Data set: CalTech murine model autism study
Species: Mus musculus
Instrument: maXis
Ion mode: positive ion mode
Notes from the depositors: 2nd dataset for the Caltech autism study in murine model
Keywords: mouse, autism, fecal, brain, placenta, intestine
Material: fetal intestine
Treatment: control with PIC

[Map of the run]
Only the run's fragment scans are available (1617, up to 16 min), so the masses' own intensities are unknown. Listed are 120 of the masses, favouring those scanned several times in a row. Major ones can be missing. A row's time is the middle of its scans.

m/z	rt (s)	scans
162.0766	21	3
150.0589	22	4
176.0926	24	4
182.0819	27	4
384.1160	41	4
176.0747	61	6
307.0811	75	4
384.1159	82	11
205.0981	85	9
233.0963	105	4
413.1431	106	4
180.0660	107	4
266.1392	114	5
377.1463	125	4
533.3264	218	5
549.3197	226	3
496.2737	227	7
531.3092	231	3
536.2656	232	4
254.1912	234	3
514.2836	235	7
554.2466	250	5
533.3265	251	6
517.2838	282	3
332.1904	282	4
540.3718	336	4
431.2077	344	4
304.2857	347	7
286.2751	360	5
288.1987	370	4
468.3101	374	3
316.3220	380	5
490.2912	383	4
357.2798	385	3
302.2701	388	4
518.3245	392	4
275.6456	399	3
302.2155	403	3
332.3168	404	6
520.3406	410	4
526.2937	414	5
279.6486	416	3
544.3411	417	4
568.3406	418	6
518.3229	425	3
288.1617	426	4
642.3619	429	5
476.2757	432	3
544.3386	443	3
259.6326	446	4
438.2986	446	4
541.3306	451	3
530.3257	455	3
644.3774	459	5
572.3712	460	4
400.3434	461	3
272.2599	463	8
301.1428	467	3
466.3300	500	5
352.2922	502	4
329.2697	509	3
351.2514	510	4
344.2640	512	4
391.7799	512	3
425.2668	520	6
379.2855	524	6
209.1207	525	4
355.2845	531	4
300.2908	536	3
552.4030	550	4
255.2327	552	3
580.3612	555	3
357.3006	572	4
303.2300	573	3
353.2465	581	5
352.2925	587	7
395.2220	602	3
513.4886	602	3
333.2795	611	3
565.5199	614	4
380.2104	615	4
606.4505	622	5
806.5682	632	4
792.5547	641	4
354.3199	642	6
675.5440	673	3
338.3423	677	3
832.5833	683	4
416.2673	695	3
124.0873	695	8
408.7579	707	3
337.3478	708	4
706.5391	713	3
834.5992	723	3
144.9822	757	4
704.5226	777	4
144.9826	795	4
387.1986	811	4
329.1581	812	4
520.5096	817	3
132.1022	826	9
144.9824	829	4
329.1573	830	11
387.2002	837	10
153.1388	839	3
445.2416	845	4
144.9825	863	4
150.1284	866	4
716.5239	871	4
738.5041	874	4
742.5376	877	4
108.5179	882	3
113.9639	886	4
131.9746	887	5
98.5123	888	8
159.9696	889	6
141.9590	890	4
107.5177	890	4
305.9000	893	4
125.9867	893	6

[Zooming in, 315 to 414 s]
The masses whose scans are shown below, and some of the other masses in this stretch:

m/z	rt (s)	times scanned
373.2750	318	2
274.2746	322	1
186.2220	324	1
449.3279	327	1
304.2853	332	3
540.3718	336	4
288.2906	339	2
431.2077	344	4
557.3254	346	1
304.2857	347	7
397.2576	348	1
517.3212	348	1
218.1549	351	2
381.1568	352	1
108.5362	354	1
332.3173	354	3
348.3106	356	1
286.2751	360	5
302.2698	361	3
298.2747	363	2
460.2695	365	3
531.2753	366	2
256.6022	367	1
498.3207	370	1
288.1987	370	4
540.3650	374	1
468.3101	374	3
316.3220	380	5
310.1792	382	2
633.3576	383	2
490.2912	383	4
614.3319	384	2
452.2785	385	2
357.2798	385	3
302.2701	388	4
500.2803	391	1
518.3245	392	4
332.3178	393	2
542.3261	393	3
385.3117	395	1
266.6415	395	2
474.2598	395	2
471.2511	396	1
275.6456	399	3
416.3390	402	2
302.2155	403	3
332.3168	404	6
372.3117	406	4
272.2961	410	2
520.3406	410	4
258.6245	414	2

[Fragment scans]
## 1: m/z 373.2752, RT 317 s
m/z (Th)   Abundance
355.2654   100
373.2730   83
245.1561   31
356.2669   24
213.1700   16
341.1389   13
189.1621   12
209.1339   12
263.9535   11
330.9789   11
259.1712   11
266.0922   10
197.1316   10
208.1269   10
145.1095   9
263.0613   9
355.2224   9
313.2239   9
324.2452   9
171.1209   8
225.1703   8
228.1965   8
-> Mass differences fit H2O to 355.2654. Best ion formula, uncertain: C24H37O3+.

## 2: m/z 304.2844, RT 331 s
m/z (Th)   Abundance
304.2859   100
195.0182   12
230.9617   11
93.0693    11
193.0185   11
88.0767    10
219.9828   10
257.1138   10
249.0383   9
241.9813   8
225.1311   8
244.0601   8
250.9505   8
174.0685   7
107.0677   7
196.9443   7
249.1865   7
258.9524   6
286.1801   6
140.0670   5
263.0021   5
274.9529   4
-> Best ion formula, uncertain: C17H38NO3+. This scan alone may not settle the call.

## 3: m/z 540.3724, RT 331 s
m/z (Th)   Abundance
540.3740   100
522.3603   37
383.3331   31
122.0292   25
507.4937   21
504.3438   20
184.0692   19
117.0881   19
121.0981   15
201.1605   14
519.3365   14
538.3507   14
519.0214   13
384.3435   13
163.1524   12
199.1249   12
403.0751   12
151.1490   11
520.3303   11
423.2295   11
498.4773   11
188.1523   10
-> Best ion formula, uncertain: C30H54NO5S+.

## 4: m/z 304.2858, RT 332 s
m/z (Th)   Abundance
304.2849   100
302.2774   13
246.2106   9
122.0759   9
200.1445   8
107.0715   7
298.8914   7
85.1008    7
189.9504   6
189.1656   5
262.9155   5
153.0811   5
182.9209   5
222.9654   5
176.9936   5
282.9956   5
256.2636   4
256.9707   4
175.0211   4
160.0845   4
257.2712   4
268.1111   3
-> Best ion formula, uncertain: C17H38NO3+. This scan alone may not settle the call.

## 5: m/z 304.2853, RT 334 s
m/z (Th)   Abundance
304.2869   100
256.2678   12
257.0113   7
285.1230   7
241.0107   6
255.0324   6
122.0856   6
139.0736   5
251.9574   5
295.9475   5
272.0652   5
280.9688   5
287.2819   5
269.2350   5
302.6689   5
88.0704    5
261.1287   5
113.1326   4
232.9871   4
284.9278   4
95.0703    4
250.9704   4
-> Best ion formula, uncertain: C17H38NO3+.

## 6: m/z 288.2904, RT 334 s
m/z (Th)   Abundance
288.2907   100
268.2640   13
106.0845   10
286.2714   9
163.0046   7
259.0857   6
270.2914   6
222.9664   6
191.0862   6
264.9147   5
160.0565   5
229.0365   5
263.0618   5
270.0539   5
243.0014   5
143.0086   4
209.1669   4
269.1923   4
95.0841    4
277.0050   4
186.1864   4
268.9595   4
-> The ion is C17H38NO2+.

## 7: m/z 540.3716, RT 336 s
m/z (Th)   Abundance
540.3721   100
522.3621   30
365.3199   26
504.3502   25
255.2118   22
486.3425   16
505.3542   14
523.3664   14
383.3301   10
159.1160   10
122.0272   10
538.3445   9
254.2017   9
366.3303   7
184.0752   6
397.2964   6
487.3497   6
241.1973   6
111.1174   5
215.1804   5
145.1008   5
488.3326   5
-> Mass differences fit H2O to 522.3621, 2 H2O to 504.3502. Best ion formula, uncertain: C30H54NO5S+. This scan alone may not settle the call.

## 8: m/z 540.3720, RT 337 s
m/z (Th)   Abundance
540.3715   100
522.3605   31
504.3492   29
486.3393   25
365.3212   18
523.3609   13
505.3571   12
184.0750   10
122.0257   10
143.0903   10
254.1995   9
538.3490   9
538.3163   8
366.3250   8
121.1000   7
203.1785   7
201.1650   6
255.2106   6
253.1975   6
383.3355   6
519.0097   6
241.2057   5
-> Mass differences fit H2O to 522.3605, 3 H2O to 486.3393.

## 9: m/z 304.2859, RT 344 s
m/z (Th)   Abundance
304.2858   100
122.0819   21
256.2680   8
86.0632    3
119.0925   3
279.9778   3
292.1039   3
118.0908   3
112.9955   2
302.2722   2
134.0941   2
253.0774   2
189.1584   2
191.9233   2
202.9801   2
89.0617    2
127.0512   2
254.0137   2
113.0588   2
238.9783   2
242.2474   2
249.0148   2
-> Best ion formula, uncertain: C17H38NO3+. This scan alone may not settle the call.

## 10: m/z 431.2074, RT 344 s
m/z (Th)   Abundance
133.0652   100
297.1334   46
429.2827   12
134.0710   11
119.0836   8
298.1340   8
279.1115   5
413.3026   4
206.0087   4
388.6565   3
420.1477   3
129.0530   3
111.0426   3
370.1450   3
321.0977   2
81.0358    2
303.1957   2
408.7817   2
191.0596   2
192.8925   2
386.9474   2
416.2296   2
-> Best ion formula, uncertain: C24H31O7+. This scan alone may not settle the call.

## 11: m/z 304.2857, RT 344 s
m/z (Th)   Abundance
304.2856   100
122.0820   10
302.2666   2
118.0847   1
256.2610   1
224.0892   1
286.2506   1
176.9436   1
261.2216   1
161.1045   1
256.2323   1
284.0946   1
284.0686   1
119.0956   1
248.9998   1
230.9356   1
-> Best ion formula, uncertain: C17H38NO3+. This scan alone may not settle the call.

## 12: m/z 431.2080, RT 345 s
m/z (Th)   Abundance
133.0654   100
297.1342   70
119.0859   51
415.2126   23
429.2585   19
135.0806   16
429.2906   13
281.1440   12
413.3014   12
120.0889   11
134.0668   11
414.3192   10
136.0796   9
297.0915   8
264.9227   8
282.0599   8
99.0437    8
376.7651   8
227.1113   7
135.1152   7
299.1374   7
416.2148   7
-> Best ion formula, uncertain: C24H31O7+.

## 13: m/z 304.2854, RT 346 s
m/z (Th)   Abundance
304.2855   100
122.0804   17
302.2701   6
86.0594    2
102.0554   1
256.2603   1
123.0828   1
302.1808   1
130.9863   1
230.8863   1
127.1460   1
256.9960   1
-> Best ion formula, uncertain: C17H38NO3+. This scan alone may not settle the call.

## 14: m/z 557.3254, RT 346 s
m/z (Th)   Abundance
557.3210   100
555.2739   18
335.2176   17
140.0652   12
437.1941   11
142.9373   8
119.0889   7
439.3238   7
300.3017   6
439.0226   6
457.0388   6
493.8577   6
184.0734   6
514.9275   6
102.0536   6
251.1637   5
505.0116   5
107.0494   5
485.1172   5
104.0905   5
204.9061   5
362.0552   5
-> Small ions: 107.0494 C7H7O+.

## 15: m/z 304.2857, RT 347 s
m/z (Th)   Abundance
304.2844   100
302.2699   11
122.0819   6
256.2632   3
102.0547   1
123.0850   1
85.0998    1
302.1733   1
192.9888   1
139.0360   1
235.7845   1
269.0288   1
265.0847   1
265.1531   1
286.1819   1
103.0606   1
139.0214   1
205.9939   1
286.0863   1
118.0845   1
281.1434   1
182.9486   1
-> Best ion formula, uncertain: C17H38NO3+.

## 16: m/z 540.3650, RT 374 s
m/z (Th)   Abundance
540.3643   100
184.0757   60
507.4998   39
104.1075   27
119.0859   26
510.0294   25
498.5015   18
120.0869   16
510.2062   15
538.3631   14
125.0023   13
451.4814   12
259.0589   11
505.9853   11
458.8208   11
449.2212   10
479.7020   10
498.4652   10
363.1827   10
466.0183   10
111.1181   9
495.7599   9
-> Best ion formula, uncertain: C26H55NO8P+. This scan alone may not settle the call.

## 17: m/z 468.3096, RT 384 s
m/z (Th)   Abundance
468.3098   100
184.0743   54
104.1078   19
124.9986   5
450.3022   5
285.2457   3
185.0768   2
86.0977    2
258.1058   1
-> [M+H]+ of LPC 14:0, C22H46NO7P (rule-based lipid annotation). Branching and the place of the chain on the backbone are not determined.

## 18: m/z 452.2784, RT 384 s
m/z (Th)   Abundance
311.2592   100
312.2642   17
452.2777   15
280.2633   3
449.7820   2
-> lysophosphatidylethanolamine; LPE 16:1; C21H42NO7P; [M+H]+. The chain is known only by its carbons and double bonds.

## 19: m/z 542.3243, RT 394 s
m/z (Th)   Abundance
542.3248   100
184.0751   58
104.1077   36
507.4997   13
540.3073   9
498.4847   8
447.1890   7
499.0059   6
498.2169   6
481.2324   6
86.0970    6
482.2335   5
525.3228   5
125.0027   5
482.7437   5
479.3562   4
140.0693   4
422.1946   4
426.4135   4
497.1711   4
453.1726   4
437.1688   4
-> Lipid: LPC 20:5 (C28H48NO7P, [M+H]+).

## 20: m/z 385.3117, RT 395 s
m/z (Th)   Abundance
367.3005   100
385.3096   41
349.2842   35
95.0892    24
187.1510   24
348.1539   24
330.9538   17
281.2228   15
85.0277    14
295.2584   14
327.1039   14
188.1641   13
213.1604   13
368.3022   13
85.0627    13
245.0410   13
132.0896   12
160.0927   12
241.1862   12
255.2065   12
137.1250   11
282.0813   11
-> Mass differences fit H2O to 367.3005.

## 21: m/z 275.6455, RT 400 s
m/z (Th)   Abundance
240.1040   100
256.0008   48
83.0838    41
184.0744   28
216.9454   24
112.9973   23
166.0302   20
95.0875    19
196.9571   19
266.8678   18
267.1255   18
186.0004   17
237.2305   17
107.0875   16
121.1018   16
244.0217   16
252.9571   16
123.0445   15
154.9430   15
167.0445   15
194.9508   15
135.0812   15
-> Not annotated.

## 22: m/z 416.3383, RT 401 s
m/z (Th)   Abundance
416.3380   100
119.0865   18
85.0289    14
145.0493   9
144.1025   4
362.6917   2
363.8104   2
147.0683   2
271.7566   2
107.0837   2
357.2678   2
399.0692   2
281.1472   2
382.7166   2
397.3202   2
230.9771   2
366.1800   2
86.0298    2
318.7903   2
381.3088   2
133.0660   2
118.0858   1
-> Lipid: CAR 16:0;O (C23H45NO5, [M+H]+). Only the carbons, unsaturation and extra oxygens of the chain are known.

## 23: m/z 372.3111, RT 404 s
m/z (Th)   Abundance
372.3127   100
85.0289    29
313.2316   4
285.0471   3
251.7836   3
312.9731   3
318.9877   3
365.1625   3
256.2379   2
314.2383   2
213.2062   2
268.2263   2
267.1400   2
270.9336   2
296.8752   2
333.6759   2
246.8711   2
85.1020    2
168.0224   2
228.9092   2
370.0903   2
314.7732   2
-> The ion is C21H42NO4+. Likely class: Fatty Acyls.

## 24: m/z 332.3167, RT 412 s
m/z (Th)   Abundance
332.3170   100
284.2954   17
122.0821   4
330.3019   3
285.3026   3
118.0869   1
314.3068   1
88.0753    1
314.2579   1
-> Best ion formula, uncertain: C19H42NO3+.

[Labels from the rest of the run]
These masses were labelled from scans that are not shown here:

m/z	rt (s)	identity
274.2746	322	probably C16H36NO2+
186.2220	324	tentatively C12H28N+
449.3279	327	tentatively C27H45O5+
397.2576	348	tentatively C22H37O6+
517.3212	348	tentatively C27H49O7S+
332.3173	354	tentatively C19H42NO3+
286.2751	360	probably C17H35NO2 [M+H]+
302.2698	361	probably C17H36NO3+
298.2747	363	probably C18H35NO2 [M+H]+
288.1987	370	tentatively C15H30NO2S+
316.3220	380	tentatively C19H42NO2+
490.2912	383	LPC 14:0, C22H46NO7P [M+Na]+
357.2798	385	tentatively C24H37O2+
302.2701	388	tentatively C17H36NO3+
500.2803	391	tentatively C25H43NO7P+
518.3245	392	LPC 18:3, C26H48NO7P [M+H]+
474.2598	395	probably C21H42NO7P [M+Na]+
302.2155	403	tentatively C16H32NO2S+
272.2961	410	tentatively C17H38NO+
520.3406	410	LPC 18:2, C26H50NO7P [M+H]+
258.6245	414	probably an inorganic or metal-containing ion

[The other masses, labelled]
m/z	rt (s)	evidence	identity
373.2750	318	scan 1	tentatively C24H37O3+
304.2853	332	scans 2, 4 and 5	tentatively C17H38NO3+
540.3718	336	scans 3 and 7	tentatively C30H54NO5S+
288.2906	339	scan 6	probably C17H38NO2+
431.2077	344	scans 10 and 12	tentatively C24H31O7+
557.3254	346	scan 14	unlabelled
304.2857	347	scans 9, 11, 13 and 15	tentatively C17H38NO3+
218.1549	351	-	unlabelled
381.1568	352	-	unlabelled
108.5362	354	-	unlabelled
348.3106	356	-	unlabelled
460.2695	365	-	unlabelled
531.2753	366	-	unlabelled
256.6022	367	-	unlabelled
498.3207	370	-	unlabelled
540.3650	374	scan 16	tentatively C26H55NO8P+
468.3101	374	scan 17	LPC 14:0, C22H46NO7P [M+H]+
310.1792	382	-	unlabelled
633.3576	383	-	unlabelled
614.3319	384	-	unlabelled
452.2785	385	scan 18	LPE 16:1, C21H42NO7P [M+H]+
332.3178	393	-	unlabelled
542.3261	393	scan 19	LPC 20:5, C28H48NO7P [M+H]+
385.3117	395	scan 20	unlabelled
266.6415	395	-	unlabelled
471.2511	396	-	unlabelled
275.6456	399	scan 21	unlabelled
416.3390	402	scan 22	CAR 16:0;O, C23H45NO5 [M+H]+
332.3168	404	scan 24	tentatively C19H42NO3+
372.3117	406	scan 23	C21H42NO4+